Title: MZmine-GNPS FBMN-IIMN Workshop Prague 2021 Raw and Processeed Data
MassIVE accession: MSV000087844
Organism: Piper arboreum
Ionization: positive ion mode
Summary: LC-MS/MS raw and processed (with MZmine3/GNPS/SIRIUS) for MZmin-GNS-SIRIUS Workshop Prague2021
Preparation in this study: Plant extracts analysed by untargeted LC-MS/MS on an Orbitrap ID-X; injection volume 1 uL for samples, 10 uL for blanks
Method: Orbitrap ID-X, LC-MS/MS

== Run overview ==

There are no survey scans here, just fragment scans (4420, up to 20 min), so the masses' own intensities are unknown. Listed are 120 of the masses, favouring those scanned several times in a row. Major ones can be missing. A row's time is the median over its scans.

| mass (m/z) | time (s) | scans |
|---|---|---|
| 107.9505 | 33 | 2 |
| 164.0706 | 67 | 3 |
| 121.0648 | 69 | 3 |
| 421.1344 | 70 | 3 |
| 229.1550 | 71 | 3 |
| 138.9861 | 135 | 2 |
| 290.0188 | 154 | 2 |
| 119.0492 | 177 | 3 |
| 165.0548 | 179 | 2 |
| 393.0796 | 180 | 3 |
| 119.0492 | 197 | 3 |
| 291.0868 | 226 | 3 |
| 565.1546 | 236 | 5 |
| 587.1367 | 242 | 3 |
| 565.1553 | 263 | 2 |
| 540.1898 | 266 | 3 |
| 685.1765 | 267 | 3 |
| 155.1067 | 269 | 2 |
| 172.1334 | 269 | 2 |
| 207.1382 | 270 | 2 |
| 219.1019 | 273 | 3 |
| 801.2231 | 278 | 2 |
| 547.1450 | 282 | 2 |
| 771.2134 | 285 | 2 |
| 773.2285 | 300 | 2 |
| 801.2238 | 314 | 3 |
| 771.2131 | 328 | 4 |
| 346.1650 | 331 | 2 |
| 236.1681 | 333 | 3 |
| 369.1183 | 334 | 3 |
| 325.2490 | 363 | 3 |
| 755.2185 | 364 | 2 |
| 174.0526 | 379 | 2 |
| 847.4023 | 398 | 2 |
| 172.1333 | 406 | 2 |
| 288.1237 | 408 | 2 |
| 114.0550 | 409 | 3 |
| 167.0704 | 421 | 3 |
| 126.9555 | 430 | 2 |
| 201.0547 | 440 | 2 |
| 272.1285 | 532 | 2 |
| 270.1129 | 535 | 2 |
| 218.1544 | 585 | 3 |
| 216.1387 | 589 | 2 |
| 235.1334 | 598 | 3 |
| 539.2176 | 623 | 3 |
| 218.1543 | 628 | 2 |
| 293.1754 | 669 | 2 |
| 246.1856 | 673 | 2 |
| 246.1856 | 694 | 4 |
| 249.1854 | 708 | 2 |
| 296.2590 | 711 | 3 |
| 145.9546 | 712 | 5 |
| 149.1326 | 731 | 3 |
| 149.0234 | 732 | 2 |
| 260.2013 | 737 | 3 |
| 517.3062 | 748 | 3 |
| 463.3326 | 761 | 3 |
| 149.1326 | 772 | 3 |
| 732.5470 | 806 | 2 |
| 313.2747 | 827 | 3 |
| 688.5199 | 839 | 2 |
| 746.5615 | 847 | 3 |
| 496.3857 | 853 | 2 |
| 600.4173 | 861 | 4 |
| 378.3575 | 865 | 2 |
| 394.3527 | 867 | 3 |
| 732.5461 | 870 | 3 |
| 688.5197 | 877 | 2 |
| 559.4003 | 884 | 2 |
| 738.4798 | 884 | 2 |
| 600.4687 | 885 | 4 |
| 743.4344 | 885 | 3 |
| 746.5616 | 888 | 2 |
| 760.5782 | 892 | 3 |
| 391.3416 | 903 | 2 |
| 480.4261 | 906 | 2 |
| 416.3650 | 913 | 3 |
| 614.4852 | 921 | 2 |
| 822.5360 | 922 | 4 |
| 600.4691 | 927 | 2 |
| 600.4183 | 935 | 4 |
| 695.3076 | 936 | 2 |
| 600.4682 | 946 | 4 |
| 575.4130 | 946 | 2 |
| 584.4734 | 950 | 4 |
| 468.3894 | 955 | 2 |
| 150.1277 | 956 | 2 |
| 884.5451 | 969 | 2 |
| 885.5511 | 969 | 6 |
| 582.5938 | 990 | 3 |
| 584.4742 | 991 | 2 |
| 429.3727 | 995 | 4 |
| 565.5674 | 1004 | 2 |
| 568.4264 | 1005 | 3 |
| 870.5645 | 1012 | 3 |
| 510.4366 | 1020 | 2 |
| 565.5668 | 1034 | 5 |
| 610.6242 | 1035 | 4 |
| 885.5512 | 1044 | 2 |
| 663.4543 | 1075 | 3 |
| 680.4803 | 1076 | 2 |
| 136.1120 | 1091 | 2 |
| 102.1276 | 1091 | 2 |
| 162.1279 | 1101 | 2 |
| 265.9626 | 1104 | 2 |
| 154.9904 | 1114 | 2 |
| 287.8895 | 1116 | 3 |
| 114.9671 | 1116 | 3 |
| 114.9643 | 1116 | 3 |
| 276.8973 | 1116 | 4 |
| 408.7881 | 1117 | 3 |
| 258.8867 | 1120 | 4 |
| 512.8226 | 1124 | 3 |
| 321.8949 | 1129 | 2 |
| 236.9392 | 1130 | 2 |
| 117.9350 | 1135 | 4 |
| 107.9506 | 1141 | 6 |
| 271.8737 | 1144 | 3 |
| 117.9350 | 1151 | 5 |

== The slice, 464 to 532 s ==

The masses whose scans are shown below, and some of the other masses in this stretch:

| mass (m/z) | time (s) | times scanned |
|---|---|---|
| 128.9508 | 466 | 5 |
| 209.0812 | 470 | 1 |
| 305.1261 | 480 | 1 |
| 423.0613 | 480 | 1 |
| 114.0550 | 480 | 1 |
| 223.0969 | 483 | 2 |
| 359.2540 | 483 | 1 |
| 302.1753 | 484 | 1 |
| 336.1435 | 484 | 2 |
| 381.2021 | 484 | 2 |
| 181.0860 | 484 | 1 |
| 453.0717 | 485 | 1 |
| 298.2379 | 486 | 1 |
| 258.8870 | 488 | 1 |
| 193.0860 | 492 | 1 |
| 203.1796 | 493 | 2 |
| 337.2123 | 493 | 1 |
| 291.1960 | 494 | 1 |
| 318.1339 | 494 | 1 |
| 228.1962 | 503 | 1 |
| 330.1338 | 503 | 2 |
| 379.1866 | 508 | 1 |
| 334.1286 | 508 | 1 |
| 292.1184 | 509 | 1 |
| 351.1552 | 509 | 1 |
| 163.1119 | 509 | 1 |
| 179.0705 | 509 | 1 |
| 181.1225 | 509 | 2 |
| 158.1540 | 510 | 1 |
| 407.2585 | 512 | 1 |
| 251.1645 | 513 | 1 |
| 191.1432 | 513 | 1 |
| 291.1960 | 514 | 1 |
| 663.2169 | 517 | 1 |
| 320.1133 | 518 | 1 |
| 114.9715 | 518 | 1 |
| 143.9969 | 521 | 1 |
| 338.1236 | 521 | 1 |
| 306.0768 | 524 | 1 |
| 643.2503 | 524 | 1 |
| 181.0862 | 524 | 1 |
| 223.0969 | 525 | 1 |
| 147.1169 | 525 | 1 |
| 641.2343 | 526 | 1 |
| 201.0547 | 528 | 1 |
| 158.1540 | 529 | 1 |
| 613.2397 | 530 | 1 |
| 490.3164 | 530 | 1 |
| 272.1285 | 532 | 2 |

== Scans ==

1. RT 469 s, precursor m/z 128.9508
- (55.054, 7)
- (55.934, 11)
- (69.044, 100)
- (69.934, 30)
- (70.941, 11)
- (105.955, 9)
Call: No confident formula. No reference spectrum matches.

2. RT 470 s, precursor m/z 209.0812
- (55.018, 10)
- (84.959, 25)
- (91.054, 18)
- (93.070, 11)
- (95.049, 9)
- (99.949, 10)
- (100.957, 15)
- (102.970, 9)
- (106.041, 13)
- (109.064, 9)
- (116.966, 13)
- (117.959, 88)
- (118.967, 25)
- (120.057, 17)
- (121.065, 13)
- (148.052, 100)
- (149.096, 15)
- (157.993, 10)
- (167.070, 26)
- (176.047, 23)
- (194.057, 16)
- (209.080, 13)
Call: C11H13O4+; most likely C11H12O4 as [M+H]+. No structure assigned. (p = 0.90).
Peak formulas, by exact mass: m/z 55.018 C3H3O+ (loss of C8H10O3); m/z 91.054 C7H7+ (loss of C4H6O4); m/z 93.070 C7H9+ (loss of C4H4O4); m/z 95.049 C6H7O+ (loss of C5H6O3); m/z 106.041 C7H6O+•; m/z 109.064 C7H9O+ (loss of C4H4O3); m/z 120.057 C8H8O+•; m/z 121.065 C8H9O+ (loss of C3H4O3); m/z 148.052 C9H8O2+•; m/z 167.070 C9H11O3+ (loss of C2H2O); m/z 176.047 C10H8O3+•; m/z 194.057 C10H10O4+•; m/z 209.080 C11H13O4+ precursor

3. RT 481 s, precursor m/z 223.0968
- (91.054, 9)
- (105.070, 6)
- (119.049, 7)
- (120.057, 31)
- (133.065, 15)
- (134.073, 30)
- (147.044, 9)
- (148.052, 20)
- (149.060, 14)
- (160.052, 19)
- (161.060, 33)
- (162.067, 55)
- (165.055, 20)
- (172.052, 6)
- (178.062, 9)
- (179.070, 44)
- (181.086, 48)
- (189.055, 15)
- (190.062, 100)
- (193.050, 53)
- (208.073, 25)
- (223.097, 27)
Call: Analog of 6,7,8-trimethoxychromen-2-one (COc1cc2ccc(=O)oc2c(OC)c1OC); mass difference -13.9793, +H2 -O. Ion C12H15O4+, neutral C12H14O4. Probably a carbonyl reduced to CH2; the site is not known. The formula is firmer than the structure.
Peak formulas, by exact mass: m/z 91.054 C7H7+ (loss of C5H8O4); m/z 105.070 C8H9+ (loss of C4H6O4); m/z 119.049 C8H7O+ (loss of C4H8O3); m/z 120.057 C8H8O+•; m/z 133.065 C9H9O+ (loss of C3H6O3); m/z 134.073 C9H10O+•; m/z 147.044 C9H7O2+ (loss of C3H8O2); m/z 148.052 C9H8O2+•; m/z 149.060 C9H9O2+ (loss of C3H6O2); m/z 160.052 C10H8O2+•; m/z 161.060 C10H9O2+ (loss of C2H6O2); m/z 162.067 C10H10O2+•; m/z 165.055 C9H9O3+ (loss of C3H6O); m/z 179.070 C10H11O3+ (loss of C2H4O); m/z 181.086 C10H13O3+ (loss of C2H2O); m/z 189.055 C11H9O3+; m/z 190.062 C11H10O3+•; m/z 193.050 C10H9O4+ (loss of C2H6); m/z 208.073 C11H12O4+•; m/z 223.097 C12H15O4+ precursor

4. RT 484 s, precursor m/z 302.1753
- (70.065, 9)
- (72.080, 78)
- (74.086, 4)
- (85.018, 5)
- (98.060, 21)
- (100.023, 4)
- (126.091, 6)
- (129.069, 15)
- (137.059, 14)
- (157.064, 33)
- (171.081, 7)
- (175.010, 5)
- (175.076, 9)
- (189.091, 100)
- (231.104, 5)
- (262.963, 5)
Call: Composition C18H24NO3+; not identified further. (p = 1.00).
Peak formulas, by exact mass: m/z 70.065 C4H8N+; m/z 72.080 C4H10N+; m/z 98.060 C5H8NO+; m/z 126.091 C7H12NO+ (loss of C11H12O2); m/z 129.069 C10H9+ (loss of C8H15NO3); m/z 137.059 C8H9O2+ (loss of C10H15NO); m/z 157.064 C11H9O+ (loss of C7H15NO2); m/z 171.081 C12H11O+ (loss of C6H13NO2); m/z 175.076 C11H11O2+ (loss of C7H13NO); m/z 189.091 C12H13O2+ (loss of C6H11NO)

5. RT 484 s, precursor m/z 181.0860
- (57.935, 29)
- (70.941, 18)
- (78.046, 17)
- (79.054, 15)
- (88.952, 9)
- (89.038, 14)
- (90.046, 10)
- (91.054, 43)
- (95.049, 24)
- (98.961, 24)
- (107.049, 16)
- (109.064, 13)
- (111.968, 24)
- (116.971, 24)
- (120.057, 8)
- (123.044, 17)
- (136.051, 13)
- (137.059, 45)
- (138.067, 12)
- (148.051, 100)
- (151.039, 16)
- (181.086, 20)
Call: Composition C10H13O3+; not identified further. May be an in-source fragment. (p = 1.00).
Peak formulas, by exact mass: m/z 78.046 C6H6+•; m/z 79.054 C6H7+ (loss of C4H6O3); m/z 89.038 C7H5+ (loss of C3H8O3); m/z 91.054 C7H7+ (loss of C3H6O3); m/z 95.049 C6H7O+ (loss of C4H6O2); m/z 107.049 C7H7O+ (loss of C3H6O2); m/z 109.064 C7H9O+ (loss of C3H4O2); m/z 123.044 C7H7O2+ (loss of C3H6O); m/z 136.051 C8H8O2+•; m/z 137.059 C8H9O2+ (loss of C2H4O); m/z 138.067 C8H10O2+•; m/z 148.051 C9H8O2+•; m/z 151.039 C8H7O3+ (loss of C2H6); m/z 181.086 C10H13O3+ precursor

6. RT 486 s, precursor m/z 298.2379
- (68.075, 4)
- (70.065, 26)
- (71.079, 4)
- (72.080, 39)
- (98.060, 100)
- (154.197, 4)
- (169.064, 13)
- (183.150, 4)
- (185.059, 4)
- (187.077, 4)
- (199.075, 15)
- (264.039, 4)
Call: Composition C17H32NO3+; not identified further. (p = 1.00).
Peak formulas, by exact mass: m/z 70.065 C4H8N+; m/z 72.080 C4H10N+; m/z 98.060 C5H8NO+

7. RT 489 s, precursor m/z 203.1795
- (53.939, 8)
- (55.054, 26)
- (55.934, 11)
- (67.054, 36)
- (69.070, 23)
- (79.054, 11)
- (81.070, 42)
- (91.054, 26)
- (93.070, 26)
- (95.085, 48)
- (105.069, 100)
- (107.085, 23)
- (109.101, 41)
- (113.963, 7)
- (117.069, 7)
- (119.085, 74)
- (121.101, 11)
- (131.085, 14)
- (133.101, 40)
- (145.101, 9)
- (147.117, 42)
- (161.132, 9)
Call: Composition C15H23+; not identified further. (p = 1.00).
Peak formulas, by exact mass: m/z 55.054 C4H7+ (loss of C11H16); m/z 67.054 C5H7+ (loss of C10H16); m/z 69.070 C5H9+ (loss of C10H14); m/z 79.054 C6H7+ (loss of C9H16); m/z 81.070 C6H9+ (loss of C9H14); m/z 91.054 C7H7+ (loss of C8H16); m/z 93.070 C7H9+ (loss of C8H14); m/z 95.085 C7H11+ (loss of C8H12); m/z 105.069 C8H9+ (loss of C7H14); m/z 107.085 C8H11+ (loss of C7H12); m/z 109.101 C8H13+ (loss of C7H10); m/z 117.069 C9H9+ (loss of C6H14); m/z 119.085 C9H11+ (loss of C6H12); m/z 121.101 C9H13+ (loss of C6H10); m/z 131.085 C10H11+ (loss of C5H12); m/z 133.101 C10H13+ (loss of C5H10); m/z 145.101 C11H13+ (loss of C4H10); m/z 147.117 C11H15+ (loss of C4H8); m/z 161.132 C12H17+ (loss of C3H6)

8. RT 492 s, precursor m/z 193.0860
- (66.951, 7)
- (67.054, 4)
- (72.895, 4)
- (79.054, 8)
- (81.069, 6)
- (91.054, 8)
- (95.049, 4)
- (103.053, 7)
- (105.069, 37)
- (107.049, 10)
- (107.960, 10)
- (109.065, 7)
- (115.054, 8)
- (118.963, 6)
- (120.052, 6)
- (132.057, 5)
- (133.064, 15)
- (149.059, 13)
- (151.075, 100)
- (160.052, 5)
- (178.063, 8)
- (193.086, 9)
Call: Composition C11H13O3+; not identified further. (p = 1.00).
Peak formulas, by exact mass: m/z 67.054 C5H7+ (loss of C6H6O3); m/z 79.054 C6H7+ (loss of C5H6O3); m/z 81.069 C6H9+ (loss of C5H4O3); m/z 91.054 C7H7+ (loss of C4H6O3); m/z 95.049 C6H7O+ (loss of C5H6O2); m/z 103.053 C8H7+ (loss of C3H6O3); m/z 105.069 C8H9+ (loss of C3H4O3); m/z 107.049 C7H7O+ (loss of C4H6O2); m/z 109.065 C7H9O+ (loss of C4H4O2); m/z 115.054 C9H7+ (loss of C2H6O3); m/z 133.064 C9H9O+ (loss of C2H4O2); m/z 149.059 C9H9O2+ (loss of C2H4O); m/z 151.075 C9H11O2+ (loss of C2H2O); m/z 193.086 C11H13O3+ precursor

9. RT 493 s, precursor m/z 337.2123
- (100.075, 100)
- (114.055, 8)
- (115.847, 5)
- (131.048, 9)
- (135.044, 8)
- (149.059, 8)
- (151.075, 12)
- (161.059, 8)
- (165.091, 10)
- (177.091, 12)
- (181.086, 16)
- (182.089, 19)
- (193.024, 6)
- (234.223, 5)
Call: C18H29N2O4+; most likely C18H28N2O4 as [M+H]+. No structure assigned. (p = 0.71).
Peak formulas, by exact mass: m/z 100.075 C5H10NO+; m/z 114.055 C5H8NO2+; m/z 131.048 C9H7O+; m/z 135.044 C8H7O2+; m/z 149.059 C9H9O2+ (loss of C9H20N2O2); m/z 151.075 C9H11O2+ (loss of C9H18N2O2); m/z 161.059 C10H9O2+ (loss of C8H20N2O2); m/z 165.091 C10H13O2+ (loss of C8H16N2O2); m/z 177.091 C11H13O2+ (loss of C7H16N2O2); m/z 181.086 C10H13O3+ (loss of C8H16N2O)

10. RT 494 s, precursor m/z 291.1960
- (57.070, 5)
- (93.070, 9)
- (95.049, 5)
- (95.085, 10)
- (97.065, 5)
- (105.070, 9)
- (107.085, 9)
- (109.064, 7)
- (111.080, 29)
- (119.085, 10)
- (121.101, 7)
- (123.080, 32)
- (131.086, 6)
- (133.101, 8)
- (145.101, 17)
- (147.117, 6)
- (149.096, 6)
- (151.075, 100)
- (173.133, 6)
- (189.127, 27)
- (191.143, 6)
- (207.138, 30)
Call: Composition C18H27O3+; not identified further. (p = 0.99).
Peak formulas, by exact mass: m/z 57.070 C4H9+; m/z 93.070 C7H9+ (loss of C11H18O3); m/z 95.049 C6H7O+ (loss of C12H20O2); m/z 95.085 C7H11+ (loss of C11H16O3); m/z 97.065 C6H9O+ (loss of C12H18O2); m/z 105.070 C8H9+ (loss of C10H18O3); m/z 107.085 C8H11+ (loss of C10H16O3); m/z 109.064 C7H9O+ (loss of C11H18O2); m/z 111.080 C7H11O+ (loss of C11H16O2); m/z 119.085 C9H11+ (loss of C9H16O3); m/z 121.101 C9H13+ (loss of C9H14O3); m/z 123.080 C8H11O+ (loss of C10H16O2); m/z 131.086 C10H11+ (loss of C8H16O3); m/z 133.101 C10H13+ (loss of C8H14O3); m/z 145.101 C11H13+ (loss of C7H14O3); m/z 147.117 C11H15+ (loss of C7H12O3); m/z 149.096 C10H13O+ (loss of C8H14O2); m/z 151.075 C9H11O2+ (loss of C9H16O); m/z 173.133 C13H17+ (loss of C5H10O3); m/z 189.127 C13H17O+ (loss of C5H10O2); m/z 191.143 C13H19O+ (loss of C5H8O2); m/z 207.138 C13H19O2+ (loss of C5H8O)

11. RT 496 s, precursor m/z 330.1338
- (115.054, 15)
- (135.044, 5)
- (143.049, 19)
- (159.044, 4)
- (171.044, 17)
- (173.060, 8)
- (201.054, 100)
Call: Composition C18H20NO5+; not identified further. (p = 1.00).
Peak formulas, by exact mass: m/z 115.054 C9H7+; m/z 135.044 C8H7O2+ (loss of C10H13NO3); m/z 143.049 C10H7O+ (loss of C8H13NO4); m/z 159.044 C10H7O2+ (loss of C8H13NO3); m/z 171.044 C11H7O2+ (loss of C7H13NO3); m/z 173.060 C11H9O2+ (loss of C7H11NO3); m/z 201.054 C12H9O3+ (loss of C6H11NO2)

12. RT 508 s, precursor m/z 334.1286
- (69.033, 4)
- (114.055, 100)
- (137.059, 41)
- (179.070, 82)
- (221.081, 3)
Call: Composition C17H20NO6+; not identified further. (p = 0.98).
Peak formulas, by exact mass: m/z 114.055 C5H8NO2+; m/z 137.059 C8H9O2+ (loss of C9H11NO4); m/z 179.070 C10H11O3+ (loss of C7H9NO3)

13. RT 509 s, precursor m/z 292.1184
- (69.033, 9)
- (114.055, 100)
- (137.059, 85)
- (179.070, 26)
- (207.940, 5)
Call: C15H18NO5+; most likely C15H17NO5 as [M+H]+. No structure assigned. (p = 0.88).
Structure candidates for C15H17NO5 [M+H]+, most likely first: COc1cc(CCC(=O)N2CCC3OC3C2=O)ccc1O (0.19); COc1ccc(CCC(=O)N2CCC3OC3C2=O)cc1O (in silico) (0.04); none of these (0.77)
Peak formulas, by exact mass: m/z 69.033 C4H5O+; m/z 114.055 C5H8NO2+ (loss of C10H10O3); m/z 137.059 C8H9O2+ (loss of C7H9NO3); m/z 179.070 C10H11O3+ (loss of C5H7NO2)

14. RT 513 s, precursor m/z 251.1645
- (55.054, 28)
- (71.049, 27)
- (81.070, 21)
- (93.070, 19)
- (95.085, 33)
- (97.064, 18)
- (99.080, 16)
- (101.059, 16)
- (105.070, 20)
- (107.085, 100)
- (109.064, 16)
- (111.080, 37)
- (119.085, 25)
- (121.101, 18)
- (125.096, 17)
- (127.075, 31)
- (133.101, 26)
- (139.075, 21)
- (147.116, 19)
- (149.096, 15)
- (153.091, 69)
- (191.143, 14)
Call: C15H23O3+; most likely C15H22O3 as [M+H]+. No structure assigned. (p = 0.82).
Peak formulas, by exact mass: m/z 55.054 C4H7+ (loss of C11H16O3); m/z 71.049 C4H7O+ (loss of C11H16O2); m/z 81.070 C6H9+ (loss of C9H14O3); m/z 93.070 C7H9+ (loss of C8H14O3); m/z 95.085 C7H11+ (loss of C8H12O3); m/z 97.064 C6H9O+ (loss of C9H14O2); m/z 99.080 C6H11O+ (loss of C9H12O2); m/z 101.059 C5H9O2+ (loss of C10H14O); m/z 105.070 C8H9+ (loss of C7H14O3); m/z 107.085 C8H11+ (loss of C7H12O3); m/z 109.064 C7H9O+ (loss of C8H14O2); m/z 111.080 C7H11O+ (loss of C8H12O2); m/z 119.085 C9H11+ (loss of C6H12O3); m/z 121.101 C9H13+ (loss of C6H10O3); m/z 125.096 C8H13O+ (loss of C7H10O2); m/z 127.075 C7H11O2+ (loss of C8H12O); m/z 133.101 C10H13+ (loss of C5H10O3); m/z 139.075 C8H11O2+ (loss of C7H12O); m/z 147.116 C11H15+ (loss of C4H8O3); m/z 149.096 C10H13O+ (loss of C5H10O2); m/z 153.091 C9H13O2+ (loss of C6H10O); m/z 191.143 C13H19O+ (loss of C2H4O2)

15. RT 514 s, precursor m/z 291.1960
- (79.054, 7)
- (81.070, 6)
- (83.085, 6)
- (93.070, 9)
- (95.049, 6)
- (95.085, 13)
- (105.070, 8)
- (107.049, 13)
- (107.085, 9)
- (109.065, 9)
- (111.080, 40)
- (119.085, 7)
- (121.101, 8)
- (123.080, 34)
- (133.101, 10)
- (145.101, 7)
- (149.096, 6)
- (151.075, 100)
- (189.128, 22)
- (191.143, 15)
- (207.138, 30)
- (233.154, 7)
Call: Composition C18H27O3+; not identified further. (p = 0.97).
Peak formulas, by exact mass: m/z 79.054 C6H7+; m/z 81.070 C6H9+; m/z 83.085 C6H11+; m/z 93.070 C7H9+ (loss of C11H18O3); m/z 95.049 C6H7O+ (loss of C12H20O2); m/z 95.085 C7H11+ (loss of C11H16O3); m/z 105.070 C8H9+ (loss of C10H18O3); m/z 107.049 C7H7O+ (loss of C11H20O2); m/z 107.085 C8H11+ (loss of C10H16O3); m/z 109.065 C7H9O+ (loss of C11H18O2); m/z 111.080 C7H11O+ (loss of C11H16O2); m/z 119.085 C9H11+ (loss of C9H16O3); m/z 121.101 C9H13+ (loss of C9H14O3); m/z 123.080 C8H11O+ (loss of C10H16O2); m/z 133.101 C10H13+ (loss of C8H14O3); m/z 145.101 C11H13+ (loss of C7H14O3); m/z 149.096 C10H13O+ (loss of C8H14O2); m/z 151.075 C9H11O2+ (loss of C9H16O); m/z 189.128 C13H17O+ (loss of C5H10O2); m/z 191.143 C13H19O+ (loss of C5H8O2); m/z 207.138 C13H19O2+ (loss of C5H8O)

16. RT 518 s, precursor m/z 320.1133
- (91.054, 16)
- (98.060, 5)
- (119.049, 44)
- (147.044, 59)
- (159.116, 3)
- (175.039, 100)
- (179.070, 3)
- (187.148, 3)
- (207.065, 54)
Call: Composition C16H18NO6+; not identified further. (p = 1.00).
Peak formulas, by exact mass: m/z 91.054 C7H7+; m/z 98.060 C5H8NO+; m/z 119.049 C8H7O+; m/z 147.044 C9H7O2+ (loss of C7H11NO4); m/z 175.039 C10H7O3+ (loss of C6H11NO3); m/z 207.065 C11H11O4+ (loss of C5H7NO2)

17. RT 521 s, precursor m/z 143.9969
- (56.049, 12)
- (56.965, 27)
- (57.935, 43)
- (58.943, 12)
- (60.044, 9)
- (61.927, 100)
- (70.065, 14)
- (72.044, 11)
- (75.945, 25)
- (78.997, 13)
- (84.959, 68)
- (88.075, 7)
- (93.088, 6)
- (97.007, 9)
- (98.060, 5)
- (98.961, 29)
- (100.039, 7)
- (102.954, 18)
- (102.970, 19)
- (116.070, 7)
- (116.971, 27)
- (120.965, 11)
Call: Reads as inorganic or metal-containing ion. (p = 0.80)

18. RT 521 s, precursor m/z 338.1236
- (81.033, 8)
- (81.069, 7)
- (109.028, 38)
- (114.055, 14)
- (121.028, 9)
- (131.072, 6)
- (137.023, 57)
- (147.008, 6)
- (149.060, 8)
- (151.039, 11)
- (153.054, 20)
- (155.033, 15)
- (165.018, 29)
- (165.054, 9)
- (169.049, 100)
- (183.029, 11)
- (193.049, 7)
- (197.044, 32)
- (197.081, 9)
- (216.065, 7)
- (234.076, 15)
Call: Composition C16H20NO7+; not identified further. (p = 0.98).
Peak formulas, by exact mass: m/z 81.033 C5H5O+; m/z 81.069 C6H9+; m/z 109.028 C6H5O2+; m/z 114.055 C5H8NO2+; m/z 121.028 C7H5O2+; m/z 137.023 C7H5O3+; m/z 149.060 C9H9O2+ (loss of C7H11NO5); m/z 151.039 C8H7O3+ (loss of C8H13NO4); m/z 153.054 C8H9O3+ (loss of C8H11NO4); m/z 155.033 C7H7O4+ (loss of C9H13NO3); m/z 165.018 C8H5O4+ (loss of C8H15NO3); m/z 165.054 C9H9O3+ (loss of C7H11NO4); m/z 169.049 C8H9O4+ (loss of C8H11NO3); m/z 183.029 C8H7O5+ (loss of C8H13NO2); m/z 193.049 C10H9O4+ (loss of C6H11NO3); m/z 197.044 C9H9O5+ (loss of C7H11NO2); m/z 197.081 C10H13O4+ (loss of C6H7NO3); m/z 216.065 C12H10NO3+ (loss of C4H10O4); m/z 234.076 C12H12NO4+ (loss of C4H8O3)

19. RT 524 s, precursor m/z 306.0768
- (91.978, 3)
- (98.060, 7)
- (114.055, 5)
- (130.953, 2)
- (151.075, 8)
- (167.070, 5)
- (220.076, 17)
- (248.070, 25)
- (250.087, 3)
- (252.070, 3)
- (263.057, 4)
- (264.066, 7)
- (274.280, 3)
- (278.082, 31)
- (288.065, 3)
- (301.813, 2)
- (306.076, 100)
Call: C18H12NO4+; most likely C18H11NO4 as [M+H]+. No structure assigned.

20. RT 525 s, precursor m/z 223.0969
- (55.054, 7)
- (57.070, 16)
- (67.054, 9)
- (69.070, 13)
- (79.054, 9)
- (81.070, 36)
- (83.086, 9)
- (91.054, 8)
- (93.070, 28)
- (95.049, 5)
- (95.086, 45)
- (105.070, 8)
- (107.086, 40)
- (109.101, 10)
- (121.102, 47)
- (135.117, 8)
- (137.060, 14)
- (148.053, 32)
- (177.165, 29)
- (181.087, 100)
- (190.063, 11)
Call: Best ion formula, uncertain: C12H15O4+. (p = 0.74).
Peak formulas, by exact mass: m/z 55.054 C4H7+ (loss of C8H8O4); m/z 57.070 C4H9+ (loss of C8H6O4); m/z 67.054 C5H7+ (loss of C7H8O4); m/z 69.070 C5H9+ (loss of C7H6O4); m/z 79.054 C6H7+ (loss of C6H8O4); m/z 81.070 C6H9+ (loss of C6H6O4); m/z 83.086 C6H11+ (loss of C6H4O4); m/z 91.054 C7H7+ (loss of C5H8O4); m/z 93.070 C7H9+ (loss of C5H6O4); m/z 95.049 C6H7O+ (loss of C6H8O3); m/z 95.086 C7H11+ (loss of C5H4O4); m/z 105.070 C8H9+ (loss of C4H6O4); m/z 107.086 C8H11+ (loss of C4H4O4); m/z 109.101 C8H13+ (loss of C4H2O4); m/z 121.102 C9H13+ (loss of C3H2O4); m/z 135.117 C10H15+ (loss of C2O4); m/z 137.060 C8H9O2+ (loss of C4H6O2)

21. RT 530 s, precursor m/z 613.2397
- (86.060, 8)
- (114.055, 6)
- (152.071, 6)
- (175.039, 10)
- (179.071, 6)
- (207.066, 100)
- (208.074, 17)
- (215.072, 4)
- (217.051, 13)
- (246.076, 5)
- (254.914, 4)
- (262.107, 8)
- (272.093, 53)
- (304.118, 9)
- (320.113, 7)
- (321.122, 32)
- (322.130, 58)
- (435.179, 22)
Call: Small ions: 152.071 C8H10NO2+, 114.055 C5H8NO2+, 86.060 C4H8NO+. No confident formula. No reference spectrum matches.

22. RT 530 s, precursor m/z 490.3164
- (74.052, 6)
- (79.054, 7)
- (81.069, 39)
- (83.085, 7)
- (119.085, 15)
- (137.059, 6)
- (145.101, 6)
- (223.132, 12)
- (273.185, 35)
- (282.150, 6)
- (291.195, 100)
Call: Best ion formula, uncertain: C28H44NO6+. (p = 0.70).
Peak formulas, by exact mass: m/z 79.054 C6H7+; m/z 81.069 C6H9+; m/z 83.085 C6H11+; m/z 119.085 C9H11+; m/z 137.059 C8H9O2+; m/z 145.101 C11H13+; m/z 223.132 C13H19O3+; m/z 273.185 C18H25O2+; m/z 291.195 C18H27O3+ (loss of C10H17NO3)

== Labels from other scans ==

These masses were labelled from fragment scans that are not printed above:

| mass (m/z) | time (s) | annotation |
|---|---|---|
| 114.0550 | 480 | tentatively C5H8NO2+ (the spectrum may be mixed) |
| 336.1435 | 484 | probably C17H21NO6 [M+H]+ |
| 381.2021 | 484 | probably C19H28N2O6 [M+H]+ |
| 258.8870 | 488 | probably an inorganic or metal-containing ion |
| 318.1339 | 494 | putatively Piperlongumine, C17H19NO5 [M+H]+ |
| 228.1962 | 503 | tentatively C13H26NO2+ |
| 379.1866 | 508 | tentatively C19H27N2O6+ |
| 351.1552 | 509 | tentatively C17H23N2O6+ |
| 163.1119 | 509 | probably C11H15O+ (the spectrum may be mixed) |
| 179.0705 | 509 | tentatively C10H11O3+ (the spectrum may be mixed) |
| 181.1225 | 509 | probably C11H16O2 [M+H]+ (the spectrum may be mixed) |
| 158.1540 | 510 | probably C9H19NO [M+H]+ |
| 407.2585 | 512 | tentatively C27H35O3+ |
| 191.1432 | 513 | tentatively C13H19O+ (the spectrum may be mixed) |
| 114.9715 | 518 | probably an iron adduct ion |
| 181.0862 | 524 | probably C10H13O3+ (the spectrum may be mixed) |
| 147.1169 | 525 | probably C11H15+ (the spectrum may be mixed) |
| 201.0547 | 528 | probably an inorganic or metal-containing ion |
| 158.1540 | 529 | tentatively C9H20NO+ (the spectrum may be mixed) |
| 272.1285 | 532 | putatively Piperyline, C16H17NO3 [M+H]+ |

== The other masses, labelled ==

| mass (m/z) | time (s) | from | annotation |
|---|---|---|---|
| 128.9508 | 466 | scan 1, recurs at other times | unknown (perhaps background, or a peak's tail) |
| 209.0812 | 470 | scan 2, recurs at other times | probably C11H12O4 [M+H]+ (perhaps background, or a peak's tail) |
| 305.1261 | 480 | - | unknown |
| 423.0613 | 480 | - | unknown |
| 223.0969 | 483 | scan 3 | C12H15O4+ |
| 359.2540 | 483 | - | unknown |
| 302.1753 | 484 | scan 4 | C18H24NO3+ |
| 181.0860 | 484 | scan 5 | C10H13O3+ |
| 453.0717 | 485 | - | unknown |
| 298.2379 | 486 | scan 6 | C17H32NO3+ |
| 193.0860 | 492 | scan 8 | C11H13O3+ |
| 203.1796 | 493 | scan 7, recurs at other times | C15H23+ (perhaps background, or a peak's tail) |
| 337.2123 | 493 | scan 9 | probably C18H28N2O4 [M+H]+ |
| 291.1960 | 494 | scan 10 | C18H27O3+ |
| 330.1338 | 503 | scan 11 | C18H20NO5+ |
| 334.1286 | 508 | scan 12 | C17H20NO6+ |
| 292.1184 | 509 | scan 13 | probably C15H17NO5 [M+H]+ |
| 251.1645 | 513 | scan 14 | probably C15H22O3 [M+H]+ |
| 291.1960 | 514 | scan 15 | C18H27O3+ |
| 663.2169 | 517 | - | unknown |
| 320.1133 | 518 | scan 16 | C16H18NO6+ |
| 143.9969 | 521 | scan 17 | probably an inorganic or metal-containing ion |
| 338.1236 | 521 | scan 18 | C16H20NO7+ |
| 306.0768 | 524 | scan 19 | probably C18H11NO4 [M+H]+ |
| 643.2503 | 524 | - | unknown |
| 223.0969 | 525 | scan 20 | tentatively C12H15O4+ |
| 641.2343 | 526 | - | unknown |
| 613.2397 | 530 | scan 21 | unknown |
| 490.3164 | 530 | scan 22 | tentatively C28H44NO6+ |